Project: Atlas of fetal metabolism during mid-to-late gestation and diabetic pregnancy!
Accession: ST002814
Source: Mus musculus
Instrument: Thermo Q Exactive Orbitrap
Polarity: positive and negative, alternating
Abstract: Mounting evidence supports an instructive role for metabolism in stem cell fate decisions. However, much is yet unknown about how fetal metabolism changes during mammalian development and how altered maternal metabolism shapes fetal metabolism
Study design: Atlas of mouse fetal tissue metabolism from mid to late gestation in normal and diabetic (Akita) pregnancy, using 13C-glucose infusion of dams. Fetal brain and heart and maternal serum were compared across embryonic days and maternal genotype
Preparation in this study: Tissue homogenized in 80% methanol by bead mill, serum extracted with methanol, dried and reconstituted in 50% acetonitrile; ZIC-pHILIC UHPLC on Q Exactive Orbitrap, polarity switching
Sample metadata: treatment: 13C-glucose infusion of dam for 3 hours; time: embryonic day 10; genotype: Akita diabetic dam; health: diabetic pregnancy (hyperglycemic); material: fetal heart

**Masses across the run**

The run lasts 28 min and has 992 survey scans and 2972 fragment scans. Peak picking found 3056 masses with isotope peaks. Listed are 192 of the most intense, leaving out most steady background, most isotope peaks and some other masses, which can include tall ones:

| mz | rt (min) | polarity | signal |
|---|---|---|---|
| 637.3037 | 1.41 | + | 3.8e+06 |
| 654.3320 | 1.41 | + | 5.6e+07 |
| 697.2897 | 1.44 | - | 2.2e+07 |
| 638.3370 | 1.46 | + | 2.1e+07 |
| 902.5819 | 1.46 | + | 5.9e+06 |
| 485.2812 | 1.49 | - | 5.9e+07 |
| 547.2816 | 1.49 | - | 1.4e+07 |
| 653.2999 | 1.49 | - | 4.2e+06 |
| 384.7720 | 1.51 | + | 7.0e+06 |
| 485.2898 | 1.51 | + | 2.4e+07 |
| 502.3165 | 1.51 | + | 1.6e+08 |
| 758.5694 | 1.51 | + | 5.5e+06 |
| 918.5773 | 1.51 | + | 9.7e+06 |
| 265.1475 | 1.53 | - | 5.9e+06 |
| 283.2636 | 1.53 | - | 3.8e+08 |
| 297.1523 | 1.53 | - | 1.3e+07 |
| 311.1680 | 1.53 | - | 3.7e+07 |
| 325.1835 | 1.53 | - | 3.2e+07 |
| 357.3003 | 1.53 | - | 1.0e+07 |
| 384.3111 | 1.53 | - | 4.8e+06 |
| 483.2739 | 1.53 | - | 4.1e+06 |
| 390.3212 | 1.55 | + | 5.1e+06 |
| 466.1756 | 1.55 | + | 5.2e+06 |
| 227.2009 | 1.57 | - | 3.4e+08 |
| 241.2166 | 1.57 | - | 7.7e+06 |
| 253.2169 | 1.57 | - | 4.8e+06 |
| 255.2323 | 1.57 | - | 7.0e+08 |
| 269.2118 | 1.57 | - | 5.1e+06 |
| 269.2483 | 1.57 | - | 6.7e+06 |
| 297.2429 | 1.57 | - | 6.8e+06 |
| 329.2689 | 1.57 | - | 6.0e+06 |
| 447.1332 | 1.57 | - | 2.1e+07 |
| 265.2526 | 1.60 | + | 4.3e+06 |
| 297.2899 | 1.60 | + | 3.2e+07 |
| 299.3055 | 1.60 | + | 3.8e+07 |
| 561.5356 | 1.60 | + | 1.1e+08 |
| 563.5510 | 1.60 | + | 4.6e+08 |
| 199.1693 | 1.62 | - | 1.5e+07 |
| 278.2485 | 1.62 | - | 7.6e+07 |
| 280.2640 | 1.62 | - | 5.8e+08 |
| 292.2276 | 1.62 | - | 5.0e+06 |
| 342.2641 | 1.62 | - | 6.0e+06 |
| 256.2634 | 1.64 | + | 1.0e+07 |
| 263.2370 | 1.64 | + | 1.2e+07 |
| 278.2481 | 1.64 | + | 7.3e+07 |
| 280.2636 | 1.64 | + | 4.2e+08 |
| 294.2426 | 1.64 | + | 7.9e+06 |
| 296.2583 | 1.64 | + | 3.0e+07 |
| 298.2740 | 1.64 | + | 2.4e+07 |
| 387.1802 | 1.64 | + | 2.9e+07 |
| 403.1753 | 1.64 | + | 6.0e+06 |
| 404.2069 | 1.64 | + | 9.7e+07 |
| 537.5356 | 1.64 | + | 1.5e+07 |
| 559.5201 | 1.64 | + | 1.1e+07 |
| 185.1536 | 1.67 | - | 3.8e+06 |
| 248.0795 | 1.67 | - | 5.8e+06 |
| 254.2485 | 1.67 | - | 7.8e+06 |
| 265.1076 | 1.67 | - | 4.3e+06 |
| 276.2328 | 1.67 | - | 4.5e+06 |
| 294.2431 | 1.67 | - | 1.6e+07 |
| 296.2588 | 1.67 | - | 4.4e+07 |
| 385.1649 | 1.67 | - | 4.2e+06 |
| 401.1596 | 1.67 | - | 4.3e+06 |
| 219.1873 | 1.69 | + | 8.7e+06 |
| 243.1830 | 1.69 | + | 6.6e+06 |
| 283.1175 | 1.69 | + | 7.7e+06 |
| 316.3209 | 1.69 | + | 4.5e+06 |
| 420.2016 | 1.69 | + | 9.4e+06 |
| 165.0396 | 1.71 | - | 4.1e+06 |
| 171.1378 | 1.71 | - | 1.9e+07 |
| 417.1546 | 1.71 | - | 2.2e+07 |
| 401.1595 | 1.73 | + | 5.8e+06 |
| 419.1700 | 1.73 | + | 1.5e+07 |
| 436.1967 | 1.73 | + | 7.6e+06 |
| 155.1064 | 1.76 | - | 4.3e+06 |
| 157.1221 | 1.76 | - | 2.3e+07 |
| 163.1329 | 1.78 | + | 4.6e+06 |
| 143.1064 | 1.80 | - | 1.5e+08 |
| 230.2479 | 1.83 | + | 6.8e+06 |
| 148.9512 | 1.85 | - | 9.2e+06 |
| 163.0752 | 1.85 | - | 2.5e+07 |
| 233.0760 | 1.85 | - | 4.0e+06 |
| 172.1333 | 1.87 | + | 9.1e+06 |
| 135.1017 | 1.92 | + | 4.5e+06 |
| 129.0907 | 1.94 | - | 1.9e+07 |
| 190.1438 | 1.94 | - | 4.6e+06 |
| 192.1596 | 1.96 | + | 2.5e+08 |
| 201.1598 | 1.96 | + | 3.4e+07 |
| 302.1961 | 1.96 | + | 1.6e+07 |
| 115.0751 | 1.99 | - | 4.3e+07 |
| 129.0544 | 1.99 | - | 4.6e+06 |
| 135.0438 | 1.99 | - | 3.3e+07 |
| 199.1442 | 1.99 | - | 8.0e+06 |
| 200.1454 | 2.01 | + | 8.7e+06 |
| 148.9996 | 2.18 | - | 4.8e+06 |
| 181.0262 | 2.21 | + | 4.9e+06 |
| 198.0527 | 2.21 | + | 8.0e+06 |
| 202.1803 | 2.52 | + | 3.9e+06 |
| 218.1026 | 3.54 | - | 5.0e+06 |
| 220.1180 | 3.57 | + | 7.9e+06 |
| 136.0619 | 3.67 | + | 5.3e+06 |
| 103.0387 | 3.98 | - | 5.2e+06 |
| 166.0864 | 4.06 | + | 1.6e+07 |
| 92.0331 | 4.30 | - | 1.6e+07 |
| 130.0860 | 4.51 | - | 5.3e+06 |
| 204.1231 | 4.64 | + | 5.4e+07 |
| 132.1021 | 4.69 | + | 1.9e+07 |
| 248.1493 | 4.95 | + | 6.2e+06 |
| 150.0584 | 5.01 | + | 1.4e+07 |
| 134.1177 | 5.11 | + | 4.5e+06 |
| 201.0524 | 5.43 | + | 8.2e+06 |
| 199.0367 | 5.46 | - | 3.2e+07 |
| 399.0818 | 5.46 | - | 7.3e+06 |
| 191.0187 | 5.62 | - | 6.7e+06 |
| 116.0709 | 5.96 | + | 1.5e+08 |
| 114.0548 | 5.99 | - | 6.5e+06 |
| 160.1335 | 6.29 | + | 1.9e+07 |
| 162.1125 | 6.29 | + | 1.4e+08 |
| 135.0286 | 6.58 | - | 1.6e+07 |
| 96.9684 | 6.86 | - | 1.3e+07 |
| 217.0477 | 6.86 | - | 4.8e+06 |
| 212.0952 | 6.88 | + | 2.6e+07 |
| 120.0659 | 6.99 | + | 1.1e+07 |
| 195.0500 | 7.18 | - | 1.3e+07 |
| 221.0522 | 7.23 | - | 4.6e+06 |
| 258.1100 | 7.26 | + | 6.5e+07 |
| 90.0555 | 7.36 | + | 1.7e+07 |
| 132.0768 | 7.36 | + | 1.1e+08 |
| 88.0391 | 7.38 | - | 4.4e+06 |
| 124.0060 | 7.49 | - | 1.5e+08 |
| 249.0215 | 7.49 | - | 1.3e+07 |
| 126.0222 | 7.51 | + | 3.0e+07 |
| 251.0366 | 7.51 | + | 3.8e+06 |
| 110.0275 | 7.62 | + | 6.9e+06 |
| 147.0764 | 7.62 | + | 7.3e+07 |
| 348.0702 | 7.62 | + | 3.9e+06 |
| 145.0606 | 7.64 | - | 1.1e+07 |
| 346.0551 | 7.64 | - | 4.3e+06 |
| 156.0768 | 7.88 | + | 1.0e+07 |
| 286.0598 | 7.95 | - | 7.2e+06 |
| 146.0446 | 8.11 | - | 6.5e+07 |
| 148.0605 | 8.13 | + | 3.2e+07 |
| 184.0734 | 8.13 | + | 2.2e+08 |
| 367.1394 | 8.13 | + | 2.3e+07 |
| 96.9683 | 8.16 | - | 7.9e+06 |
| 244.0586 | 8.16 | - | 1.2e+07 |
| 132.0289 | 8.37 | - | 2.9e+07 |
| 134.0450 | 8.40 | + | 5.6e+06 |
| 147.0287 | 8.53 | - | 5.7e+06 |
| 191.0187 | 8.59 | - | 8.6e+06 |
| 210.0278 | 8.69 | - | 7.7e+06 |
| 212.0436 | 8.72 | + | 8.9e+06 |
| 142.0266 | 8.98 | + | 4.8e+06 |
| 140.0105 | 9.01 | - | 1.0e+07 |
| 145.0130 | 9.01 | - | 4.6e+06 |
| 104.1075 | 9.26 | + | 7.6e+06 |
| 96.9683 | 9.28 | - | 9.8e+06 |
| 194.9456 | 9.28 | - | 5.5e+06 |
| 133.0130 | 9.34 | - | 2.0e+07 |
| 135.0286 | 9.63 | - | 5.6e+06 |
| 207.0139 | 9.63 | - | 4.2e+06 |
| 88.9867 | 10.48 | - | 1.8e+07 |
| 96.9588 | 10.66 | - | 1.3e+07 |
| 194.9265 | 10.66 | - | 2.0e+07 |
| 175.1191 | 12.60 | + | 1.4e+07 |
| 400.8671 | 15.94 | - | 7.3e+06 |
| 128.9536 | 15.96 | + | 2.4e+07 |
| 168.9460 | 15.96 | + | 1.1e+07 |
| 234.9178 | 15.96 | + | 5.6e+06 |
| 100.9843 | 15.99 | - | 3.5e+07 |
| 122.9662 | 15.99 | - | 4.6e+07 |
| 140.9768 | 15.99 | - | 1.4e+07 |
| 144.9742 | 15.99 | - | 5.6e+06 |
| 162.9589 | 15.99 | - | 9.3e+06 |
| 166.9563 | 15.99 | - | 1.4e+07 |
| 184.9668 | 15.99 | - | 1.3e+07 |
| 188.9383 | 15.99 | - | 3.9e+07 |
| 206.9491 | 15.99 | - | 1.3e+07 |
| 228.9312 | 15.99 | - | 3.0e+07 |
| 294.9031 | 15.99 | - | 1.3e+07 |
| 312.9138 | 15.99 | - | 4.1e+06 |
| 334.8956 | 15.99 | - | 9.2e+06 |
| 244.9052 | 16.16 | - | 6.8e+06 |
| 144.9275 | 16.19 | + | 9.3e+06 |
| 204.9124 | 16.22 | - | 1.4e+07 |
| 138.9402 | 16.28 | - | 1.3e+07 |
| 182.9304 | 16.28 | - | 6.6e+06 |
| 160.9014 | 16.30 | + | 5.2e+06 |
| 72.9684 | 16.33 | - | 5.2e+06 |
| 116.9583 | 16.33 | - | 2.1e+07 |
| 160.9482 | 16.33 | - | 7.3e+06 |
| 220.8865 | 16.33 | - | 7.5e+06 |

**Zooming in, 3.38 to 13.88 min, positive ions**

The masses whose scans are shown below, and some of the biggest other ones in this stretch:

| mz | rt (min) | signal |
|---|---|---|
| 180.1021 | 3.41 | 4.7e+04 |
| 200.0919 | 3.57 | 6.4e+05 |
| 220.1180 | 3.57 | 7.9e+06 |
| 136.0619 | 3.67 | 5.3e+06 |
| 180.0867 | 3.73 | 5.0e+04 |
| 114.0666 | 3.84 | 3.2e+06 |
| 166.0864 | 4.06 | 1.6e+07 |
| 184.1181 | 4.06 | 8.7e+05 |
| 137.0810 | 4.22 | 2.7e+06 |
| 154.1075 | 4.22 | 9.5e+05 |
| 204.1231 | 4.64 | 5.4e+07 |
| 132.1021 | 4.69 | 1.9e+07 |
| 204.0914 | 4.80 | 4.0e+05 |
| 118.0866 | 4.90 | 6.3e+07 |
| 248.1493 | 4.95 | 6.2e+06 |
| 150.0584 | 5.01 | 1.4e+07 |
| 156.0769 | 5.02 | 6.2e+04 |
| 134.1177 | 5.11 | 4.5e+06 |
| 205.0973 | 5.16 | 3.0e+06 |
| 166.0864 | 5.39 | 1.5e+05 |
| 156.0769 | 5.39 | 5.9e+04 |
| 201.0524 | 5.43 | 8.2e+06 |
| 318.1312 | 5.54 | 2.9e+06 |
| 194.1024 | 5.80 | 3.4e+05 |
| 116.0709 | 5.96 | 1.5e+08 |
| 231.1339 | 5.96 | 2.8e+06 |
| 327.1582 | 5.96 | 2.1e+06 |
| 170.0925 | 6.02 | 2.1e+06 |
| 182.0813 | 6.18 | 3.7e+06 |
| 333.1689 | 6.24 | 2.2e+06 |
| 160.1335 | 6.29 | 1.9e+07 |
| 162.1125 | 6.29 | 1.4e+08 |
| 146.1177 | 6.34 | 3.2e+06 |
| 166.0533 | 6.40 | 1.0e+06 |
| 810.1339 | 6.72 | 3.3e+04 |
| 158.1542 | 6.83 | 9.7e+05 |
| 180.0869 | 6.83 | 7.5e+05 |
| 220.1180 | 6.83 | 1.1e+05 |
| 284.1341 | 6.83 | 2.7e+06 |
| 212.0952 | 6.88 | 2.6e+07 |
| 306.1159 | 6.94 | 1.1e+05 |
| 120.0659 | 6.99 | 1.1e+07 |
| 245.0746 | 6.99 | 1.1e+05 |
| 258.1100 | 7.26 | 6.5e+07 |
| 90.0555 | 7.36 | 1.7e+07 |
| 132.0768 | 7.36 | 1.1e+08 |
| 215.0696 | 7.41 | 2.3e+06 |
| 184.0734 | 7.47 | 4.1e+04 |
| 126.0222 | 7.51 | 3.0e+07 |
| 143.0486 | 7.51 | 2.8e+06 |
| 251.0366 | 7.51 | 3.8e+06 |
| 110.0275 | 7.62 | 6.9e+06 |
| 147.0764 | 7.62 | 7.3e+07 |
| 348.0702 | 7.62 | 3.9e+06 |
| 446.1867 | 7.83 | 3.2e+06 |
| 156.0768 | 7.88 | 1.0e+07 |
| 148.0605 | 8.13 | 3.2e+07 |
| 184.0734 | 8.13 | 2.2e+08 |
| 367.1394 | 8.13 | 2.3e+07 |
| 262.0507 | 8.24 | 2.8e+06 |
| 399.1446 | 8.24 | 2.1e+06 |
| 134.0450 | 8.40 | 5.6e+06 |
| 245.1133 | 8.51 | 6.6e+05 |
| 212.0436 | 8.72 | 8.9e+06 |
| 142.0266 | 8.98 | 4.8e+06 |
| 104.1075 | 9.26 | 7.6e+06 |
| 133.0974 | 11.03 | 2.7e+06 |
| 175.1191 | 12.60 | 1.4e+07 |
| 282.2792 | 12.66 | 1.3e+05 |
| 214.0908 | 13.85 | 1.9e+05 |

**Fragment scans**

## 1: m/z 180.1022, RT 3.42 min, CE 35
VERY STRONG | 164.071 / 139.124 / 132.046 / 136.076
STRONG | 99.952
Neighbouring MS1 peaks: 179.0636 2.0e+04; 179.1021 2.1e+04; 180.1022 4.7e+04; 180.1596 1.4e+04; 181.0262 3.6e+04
Fragment formulas: 164.071 C9H10NO2+, 132.046 C8H6NO+. Likely formula C10H13NO2 ([M+H]+, ion C10H14NO2+). The spectrum may be mixed.

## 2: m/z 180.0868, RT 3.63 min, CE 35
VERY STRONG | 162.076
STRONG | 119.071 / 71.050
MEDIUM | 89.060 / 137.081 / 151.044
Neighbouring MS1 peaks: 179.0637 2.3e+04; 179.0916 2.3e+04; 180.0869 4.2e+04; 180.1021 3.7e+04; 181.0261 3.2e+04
Mass differences fit H2O to 162.076. [M+H]+ of C6H13NO5; best candidate, uncertain: Glucosamine, NC1C(O)OC(CO)C(O)C1O. Likely class: Organooxygen compounds. The spectrum may be mixed.
Structure candidates for C6H13NO5 [M+H]+, most likely first: 55% Glucosamine, NC1C(O)OC(CO)C(O)C1O; 5% 5-amino-2,3,4,6-tetrahydroxyhexanal, NC(CO)C(O)C(O)C(O)C=O; 4% 6-amino-1,3,4,5-tetrahydroxyhexan-2-one, NCC(O)C(O)C(O)C(=O)CO; 36% other

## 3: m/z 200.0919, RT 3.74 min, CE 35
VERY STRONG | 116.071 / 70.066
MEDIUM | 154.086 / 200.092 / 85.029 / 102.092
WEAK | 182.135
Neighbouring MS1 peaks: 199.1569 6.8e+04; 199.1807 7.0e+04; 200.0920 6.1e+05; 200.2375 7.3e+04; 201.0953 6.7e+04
Likely formula C9H13NO4 ([M+H]+, ion C9H14NO4+). Likely class: Carboxylic acids and derivatives.
Structure candidates for C9H13NO4 [M+H]+, most likely first: 14% 1-(3-oxobutanoyl)pyrrolidine-2-carboxylic acid, CC(=O)CC(=O)N1CCCC1C(=O)O (in silico); 6% 1-(4-oxobutanoyl)pyrrolidine-2-carboxylic acid, O=CCCC(=O)N1CCCC1C(=O)O; 6% (2-oxo-2-pyrrolidin-2-ylacetyl) propanoate, CCC(=O)OC(=O)C(=O)C1CCCN1; 74% other

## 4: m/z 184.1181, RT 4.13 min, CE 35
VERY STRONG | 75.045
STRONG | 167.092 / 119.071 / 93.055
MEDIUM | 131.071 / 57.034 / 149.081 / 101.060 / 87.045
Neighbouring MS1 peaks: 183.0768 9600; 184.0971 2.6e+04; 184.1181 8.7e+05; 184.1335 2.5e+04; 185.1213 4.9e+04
Peaks explained: 167.092 C6H15O5+, 75.045 C3H7O2+. Likely formula C6H14O5 ([M+NH4]+, ion C6H18NO5+). Likely class: Glycerolipids.
Structure candidates for C6H14O5 [M+NH4]+, most likely first: 48% Diglycerol, OCC(O)COCC(O)CO; 52% other

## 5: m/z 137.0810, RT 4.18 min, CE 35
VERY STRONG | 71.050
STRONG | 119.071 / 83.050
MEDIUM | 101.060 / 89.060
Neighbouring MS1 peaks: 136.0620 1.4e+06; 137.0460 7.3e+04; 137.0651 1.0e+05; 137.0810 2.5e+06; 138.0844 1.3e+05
Ion formula C5H13O4+; adduct and structure open. Likely class: Organooxygen compounds.

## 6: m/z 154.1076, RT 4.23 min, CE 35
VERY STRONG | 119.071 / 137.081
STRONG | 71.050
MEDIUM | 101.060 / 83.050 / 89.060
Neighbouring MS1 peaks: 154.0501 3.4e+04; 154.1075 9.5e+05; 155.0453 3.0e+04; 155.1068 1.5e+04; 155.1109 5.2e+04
Mass differences fit NH3 to 137.081, H2O + NH3 to 119.071. [M+NH4]+ of C5H12O4, probably Pentaerythritol, OCC(CO)(CO)CO. Likely class: Organooxygen compounds.
Structure candidates for C5H12O4 [M+NH4]+, most likely first: 74% Pentaerythritol, OCC(CO)(CO)CO; 3% 2-Methylerythritol, CC(O)(CO)C(O)CO; 23% other

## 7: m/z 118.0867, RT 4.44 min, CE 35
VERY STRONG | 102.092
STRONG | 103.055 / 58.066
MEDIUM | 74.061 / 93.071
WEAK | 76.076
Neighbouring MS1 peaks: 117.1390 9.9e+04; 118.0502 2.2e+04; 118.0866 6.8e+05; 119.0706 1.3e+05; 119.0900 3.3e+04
Mass differences fit C2H4O2 to 58.066. Ion formula C5H12NO2+; adduct and structure open.

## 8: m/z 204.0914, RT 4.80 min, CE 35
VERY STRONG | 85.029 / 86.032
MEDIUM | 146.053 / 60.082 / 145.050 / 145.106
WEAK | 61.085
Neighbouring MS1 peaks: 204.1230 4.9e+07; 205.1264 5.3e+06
Low-mass fragments fit 60.082 C3H10N+. The spectrum may be mixed.

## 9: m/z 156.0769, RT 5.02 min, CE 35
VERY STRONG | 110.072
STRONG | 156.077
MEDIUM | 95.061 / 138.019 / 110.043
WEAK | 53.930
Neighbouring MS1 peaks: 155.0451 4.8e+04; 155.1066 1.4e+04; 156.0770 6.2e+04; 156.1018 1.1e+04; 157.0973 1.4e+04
Likely formula C6H9N3O2 ([M+H]+, ion C6H10N3O2+). Likely class: Carboxylic acids and derivatives.
Structure candidates for C6H9N3O2 [M+H]+, most likely first: 48% histidine, NC(Cc1c[nH]cn1)C(=O)O; 4% Cc1ncc(N)n1CC(=O)O (in silico); 4% 2-amino-1,3-diazabicyclo[3.2.0]hept-2-ene-7-carboxylic acid, NC1=NCC2CC(C(=O)O)N12; 44% other

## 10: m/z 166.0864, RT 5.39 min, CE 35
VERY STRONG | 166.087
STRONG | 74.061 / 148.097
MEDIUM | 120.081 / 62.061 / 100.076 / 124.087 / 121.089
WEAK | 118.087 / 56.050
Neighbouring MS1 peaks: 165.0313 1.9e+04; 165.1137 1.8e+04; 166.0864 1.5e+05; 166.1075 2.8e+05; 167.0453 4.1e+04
Ion formula C9H12NO2+; adduct and structure open.
Structure candidates for C9H11NO2 [M+H]+, most likely first: 10% 2-(4-aminophenyl)propanoic acid, CC(C(=O)O)c1ccc(N)cc1; 5% Phenylalanine, NC(Cc1ccccc1)C(=O)O; 85% other

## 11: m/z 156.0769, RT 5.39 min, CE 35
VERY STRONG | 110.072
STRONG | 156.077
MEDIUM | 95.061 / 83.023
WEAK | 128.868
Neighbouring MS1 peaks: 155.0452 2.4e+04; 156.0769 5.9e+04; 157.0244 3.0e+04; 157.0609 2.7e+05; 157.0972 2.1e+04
Ion formula C6H10N3O2+; adduct and structure open. Possibly formed in the source.

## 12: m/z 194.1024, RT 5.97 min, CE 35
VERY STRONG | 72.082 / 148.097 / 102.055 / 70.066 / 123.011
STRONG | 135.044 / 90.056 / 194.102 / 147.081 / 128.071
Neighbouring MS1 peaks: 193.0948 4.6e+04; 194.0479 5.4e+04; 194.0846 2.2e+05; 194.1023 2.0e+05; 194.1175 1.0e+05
Fragments: 148.097 C6H14NO3+, 102.055 C4H8NO2+, 72.082 C4H10N+, 70.066 C4H8N+. Likely formula C7H15NO5 ([M+H]+, ion C7H16NO5+). Likely class: Carboxylic acids and derivatives.
Structure candidates for C7H15NO5 [M+H]+, most likely first: 14% CC(NCC(O)C(O)CO)C(=O)O; 4% CC(NC(CO)(CO)CO)C(=O)O; 3% CC(O)C(=O)NC(CO)(CO)CO; 79% other

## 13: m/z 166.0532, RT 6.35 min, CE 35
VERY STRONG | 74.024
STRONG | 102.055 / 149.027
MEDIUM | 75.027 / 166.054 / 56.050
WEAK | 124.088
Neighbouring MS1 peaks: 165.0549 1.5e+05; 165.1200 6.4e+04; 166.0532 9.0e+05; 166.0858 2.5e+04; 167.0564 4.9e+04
Assigned product ions: 102.055 C4H8NO2+, 74.024 C2H4NO2+. Neutral formula C5H11NO3S ([M+H]+); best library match Methionine sulfoxide, SMILES C(CC(N)C(=O)O)S(C)=O. Regioisomers cannot be ruled out by MS2. (Organic acids and derivatives / Carboxylic acids and derivatives)

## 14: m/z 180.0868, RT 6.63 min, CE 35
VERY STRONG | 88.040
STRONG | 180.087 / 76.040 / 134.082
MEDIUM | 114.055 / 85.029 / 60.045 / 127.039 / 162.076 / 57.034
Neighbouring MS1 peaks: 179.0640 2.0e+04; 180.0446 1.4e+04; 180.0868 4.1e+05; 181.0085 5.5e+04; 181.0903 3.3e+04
Likely formula C6H13NO5 ([M+H]+, ion C6H14NO5+).
Structure candidates for C6H13NO5 [M+H]+, most likely first: 42% 2-(2,3,4-trihydroxybutylamino)acetic acid, O=C(O)CNCC(O)C(O)CO; 22% Tricine, O=C(O)CNC(CO)(CO)CO; 5% 2-amino-3-(2,3-dihydroxypropoxy)propanoic acid, NC(COCC(O)CO)C(=O)O; 31% other

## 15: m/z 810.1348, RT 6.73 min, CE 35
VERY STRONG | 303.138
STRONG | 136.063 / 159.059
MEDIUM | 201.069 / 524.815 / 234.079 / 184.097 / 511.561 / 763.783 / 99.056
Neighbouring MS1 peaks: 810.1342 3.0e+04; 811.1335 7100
Assigned product ions: 159.059 C6H11N2OS+, 136.063 C5H6N5+, 99.056 C4H7N2O+. Acetyl-CoA, CC(=O)SCCNC(=O)CCNC(=O)C(O)C(C)(C)COP(=O)(O)OP(=O)(O)OCC1OC(n2cnc3c(N)ncnc32)C(O)C1OP(=O)(O)O or a close isomer (C23H38N7O17P3S, [M+H]+). Likely class: Fatty Acyls.
Structure candidates for C23H38N7O17P3S [M+H]+, most likely first: 45% Acetyl-CoA, CC(=O)SCCNC(=O)CCNC(=O)C(O)C(C)(C)COP(=O)(O)OP(=O)(O)OCC1OC(n2cnc3c(N)ncnc32)C(O)C1OP(=O)(O)O; 4% CC(=O)SCCNC(=O)CCNC(=O)C(O)C(C)(C)COP(=O)(O)OP(=O)(O)OCC1OC(n2cnc3c(N)ncnc32)C(OP(=O)(O)O)C1O; 3% CC(C)(COP(=O)(O)OP(=O)(O)OCC1OC(n2cnc3c(N)ncnc32)C(O)C1OP(=O)(O)O)C(O)C(=O)NCCC(=O)NCCSCC=O; 48% other

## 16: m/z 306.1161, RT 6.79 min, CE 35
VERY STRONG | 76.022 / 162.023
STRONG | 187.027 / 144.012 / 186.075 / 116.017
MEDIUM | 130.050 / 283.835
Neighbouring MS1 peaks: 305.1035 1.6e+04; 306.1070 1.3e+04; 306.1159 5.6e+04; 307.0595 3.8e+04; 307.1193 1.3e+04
Ion formula C10H21NNaO8+; adduct and structure open. This ion alone may not settle the call. Much of the strong signal is not assigned to this ion.

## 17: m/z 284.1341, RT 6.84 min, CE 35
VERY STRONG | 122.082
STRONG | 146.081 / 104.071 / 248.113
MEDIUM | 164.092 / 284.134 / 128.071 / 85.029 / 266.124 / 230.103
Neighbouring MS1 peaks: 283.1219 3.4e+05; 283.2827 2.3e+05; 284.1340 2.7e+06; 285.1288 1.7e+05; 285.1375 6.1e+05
Mass differences fit H2O to 266.124, 2 H2O to 248.113, C6H10O5 to 122.082, C6H12O6 to 104.071. [M+H]+ of C10H21NO8; probably O=CC(NCC(O)C(O)CO)C(O)C(O)C(O)CO or a near isomer. Likely class: Organooxygen compounds.
Structure candidates for C10H21NO8 [M+H]+, most likely first: 13% O=CC(NCC(O)C(O)CO)C(O)C(O)C(O)CO; 6% O=C(CNC(CO)(CO)CO)C(O)C(O)C(O)CO (in silico); 81% other

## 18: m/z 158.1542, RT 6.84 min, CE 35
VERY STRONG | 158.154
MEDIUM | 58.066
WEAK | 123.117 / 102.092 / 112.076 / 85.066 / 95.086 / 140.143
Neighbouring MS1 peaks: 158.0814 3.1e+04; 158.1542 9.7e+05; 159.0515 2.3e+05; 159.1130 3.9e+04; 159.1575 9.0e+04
Mass differences fit H2O + NH3 to 123.117, C4H8 to 102.092. Assigned ions: 123.117 C9H15+, 102.092 C5H12NO+, 58.066 C3H8N+. [M+H]+ of C9H19NO, probably 2,2,6,6-Tetramethyl-4-piperidinol, CC1(C)CC(O)CC(C)(C)N1.
Structure candidates for C9H19NO [M+H]+, most likely first: 75% 2,2,6,6-Tetramethyl-4-piperidinol, CC1(C)CC(O)CC(C)(C)N1; 25% other

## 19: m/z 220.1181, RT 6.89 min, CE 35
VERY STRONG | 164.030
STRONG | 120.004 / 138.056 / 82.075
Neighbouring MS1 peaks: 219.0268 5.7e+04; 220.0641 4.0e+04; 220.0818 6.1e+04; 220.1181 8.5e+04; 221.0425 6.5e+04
Ion formula probably C9H18NO5+. A better scan would help confirm this. Much of the strong signal is not assigned to this ion. The spectrum may be mixed.

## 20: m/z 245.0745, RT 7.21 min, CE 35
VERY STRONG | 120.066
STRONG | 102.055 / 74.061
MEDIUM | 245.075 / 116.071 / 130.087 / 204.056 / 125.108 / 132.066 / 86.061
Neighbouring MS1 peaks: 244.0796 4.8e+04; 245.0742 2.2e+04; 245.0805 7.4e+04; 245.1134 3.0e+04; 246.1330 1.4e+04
Low-mass fragments fit 132.066 C5H10NO3+, 120.066 C4H10NO3+, 116.071 C5H10NO2+, 102.055 C4H8NO2+, 74.061 C3H8NO+. Tentative formulas, best first: C7H14N2NaO6+ 0.39. The spectrum may be mixed.

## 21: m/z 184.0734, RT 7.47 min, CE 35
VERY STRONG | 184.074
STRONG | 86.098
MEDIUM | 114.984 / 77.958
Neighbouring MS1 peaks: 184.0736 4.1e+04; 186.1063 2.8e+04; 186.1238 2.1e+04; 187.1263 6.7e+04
Mass differences fit H3PO4 to 86.098. Ion formula probably C5H15NO4P+.

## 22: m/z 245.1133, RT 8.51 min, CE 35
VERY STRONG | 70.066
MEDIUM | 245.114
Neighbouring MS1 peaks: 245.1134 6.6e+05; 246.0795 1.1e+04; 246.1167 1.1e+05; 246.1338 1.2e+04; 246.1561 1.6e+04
Likely formula C10H16N2O5 ([M+H]+, ion C10H17N2O5+). Likely class: Carboxylic acids and derivatives. A better scan would help confirm this.
Structure candidates for C10H16N2O5 [M+H]+, most likely first: 47% Prolylglutamic acid, O=C(O)CCC(NC(=O)C1CCCN1)C(=O)O; 53% other

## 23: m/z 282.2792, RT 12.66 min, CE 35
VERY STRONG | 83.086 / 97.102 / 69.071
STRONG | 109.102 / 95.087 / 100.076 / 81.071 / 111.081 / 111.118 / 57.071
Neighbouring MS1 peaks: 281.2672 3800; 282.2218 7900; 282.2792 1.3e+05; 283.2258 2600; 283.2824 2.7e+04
Fragment formulas: 109.102 C8H13+, 97.102 C7H13+, 83.086 C6H11+, 69.071 C5H9+. Likely formula C18H35NO ([M+H]+, ion C18H36NO+). Likely class: Fatty Acyls.

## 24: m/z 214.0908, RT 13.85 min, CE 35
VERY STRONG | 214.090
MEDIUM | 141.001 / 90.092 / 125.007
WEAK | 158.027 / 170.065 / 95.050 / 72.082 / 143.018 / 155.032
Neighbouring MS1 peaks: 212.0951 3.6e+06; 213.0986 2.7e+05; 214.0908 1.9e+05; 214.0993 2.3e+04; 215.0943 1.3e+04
Ion formula probably C7H18NO4S+. What was isolated is the M+2 isotope of that ion.

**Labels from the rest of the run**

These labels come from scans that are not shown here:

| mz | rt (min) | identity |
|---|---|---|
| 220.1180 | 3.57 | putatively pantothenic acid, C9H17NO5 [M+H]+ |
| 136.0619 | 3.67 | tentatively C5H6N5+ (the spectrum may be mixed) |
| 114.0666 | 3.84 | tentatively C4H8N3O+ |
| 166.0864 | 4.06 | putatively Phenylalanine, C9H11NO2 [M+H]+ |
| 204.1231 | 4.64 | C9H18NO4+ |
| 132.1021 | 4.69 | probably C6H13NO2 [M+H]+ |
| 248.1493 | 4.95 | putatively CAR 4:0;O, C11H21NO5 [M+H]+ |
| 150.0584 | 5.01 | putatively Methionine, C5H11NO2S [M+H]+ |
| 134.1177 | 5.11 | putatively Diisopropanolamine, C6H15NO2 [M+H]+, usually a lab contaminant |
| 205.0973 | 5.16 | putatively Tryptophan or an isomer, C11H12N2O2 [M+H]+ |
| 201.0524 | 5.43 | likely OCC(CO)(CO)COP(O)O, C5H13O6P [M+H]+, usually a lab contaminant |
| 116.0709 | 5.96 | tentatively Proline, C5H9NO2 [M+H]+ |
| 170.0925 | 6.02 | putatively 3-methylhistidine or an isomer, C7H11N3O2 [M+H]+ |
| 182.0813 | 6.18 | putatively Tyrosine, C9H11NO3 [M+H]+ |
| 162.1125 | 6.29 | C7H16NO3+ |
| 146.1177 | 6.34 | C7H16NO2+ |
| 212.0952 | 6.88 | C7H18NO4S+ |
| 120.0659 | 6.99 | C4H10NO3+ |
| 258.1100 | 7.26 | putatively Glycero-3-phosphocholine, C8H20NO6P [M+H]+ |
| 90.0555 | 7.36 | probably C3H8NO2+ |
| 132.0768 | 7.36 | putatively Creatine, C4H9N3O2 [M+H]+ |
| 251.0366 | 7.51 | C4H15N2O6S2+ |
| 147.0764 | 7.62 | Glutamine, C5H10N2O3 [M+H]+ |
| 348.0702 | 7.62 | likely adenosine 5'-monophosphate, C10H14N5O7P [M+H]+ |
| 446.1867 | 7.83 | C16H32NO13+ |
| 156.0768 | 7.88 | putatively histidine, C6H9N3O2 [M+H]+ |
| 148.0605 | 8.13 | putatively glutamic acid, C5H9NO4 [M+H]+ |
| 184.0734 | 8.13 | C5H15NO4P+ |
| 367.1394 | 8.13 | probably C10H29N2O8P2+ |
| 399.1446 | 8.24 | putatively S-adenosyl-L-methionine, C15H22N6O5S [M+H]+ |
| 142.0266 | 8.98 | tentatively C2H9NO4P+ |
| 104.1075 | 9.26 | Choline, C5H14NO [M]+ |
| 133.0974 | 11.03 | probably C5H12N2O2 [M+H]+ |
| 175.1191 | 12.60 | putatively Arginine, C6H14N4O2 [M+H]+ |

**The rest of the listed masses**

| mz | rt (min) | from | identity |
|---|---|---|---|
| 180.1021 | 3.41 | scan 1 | probably C10H13NO2 [M+H]+ (the spectrum may be mixed) |
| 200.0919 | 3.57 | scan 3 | probably C9H13NO4 [M+H]+ |
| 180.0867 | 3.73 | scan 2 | tentatively Glucosamine, C6H13NO5 [M+H]+ (the spectrum may be mixed) |
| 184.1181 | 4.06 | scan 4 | probably C6H14O5 [M+NH4]+ |
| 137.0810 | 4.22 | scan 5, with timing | probably [M+H]+ of the molecule that gives 154.1075 (likely Pentaerythritol) |
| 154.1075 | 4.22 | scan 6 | likely Pentaerythritol, C5H12O4 [M+NH4]+ |
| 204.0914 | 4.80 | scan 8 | unknown |
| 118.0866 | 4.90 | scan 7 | probably C5H12NO2+ |
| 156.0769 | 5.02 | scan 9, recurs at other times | probably C6H9N3O2 [M+H]+ (perhaps background, or a peak's tail) |
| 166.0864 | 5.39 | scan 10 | C9H12NO2+ |
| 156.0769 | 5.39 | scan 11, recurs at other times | C6H10N3O2+ (perhaps background, or a peak's tail) |
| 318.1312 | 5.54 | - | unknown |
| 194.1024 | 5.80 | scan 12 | probably C7H15NO5 [M+H]+ |
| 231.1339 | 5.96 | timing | probably [2M+H]+ of the molecule that gives 116.0709 (tentatively Proline) |
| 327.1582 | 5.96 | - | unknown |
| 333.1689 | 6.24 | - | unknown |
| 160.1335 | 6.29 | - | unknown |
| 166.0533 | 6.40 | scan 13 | putatively Methionine sulfoxide, C5H11NO3S [M+H]+ |
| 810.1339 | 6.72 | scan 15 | Acetyl-CoA or an isomer, C23H38N7O17P3S [M+H]+ |
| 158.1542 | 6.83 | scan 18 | likely 2,2,6,6-Tetramethyl-4-piperidinol, C9H19NO [M+H]+, usually a lab contaminant |
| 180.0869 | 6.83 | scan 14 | probably C6H13NO5 [M+H]+ |
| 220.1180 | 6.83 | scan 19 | tentatively C9H18NO5+ (the spectrum may be mixed) |
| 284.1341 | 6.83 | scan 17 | likely O=CC(NCC(O)C(O)CO)C(O)C(O)C(O)CO or an isomer, C10H21NO8 [M+H]+ |
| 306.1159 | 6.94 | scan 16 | probably C10H21NNaO8+ (the spectrum may be mixed) |
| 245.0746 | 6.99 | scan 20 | unknown |
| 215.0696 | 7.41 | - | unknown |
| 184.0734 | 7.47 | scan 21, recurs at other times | tentatively C5H15NO4P+ (perhaps background, or a peak's tail) |
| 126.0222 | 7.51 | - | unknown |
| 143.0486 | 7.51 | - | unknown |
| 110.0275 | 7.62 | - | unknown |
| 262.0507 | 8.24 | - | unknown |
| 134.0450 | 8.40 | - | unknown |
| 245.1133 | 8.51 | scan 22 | probably C10H16N2O5 [M+H]+ |
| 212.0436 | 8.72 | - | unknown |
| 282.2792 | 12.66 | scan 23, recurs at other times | probably C18H35NO [M+H]+ (perhaps background, or a peak's tail) |
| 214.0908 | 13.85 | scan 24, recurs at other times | perhaps an isotope peak of C7H18NO4S+ (perhaps background, or a peak's tail) |

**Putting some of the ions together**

- At 4.22 min, 2 masses probably come from one molecule, likely Pentaerythritol (C5H12O4): 154.1075 [M+NH4]+ and 137.0810 [M+H]+.
- At 5.96 min, 2 masses probably come from one molecule, tentatively Proline (C5H9NO2): 116.0709 [M+H]+ and 231.1339 [2M+H]+.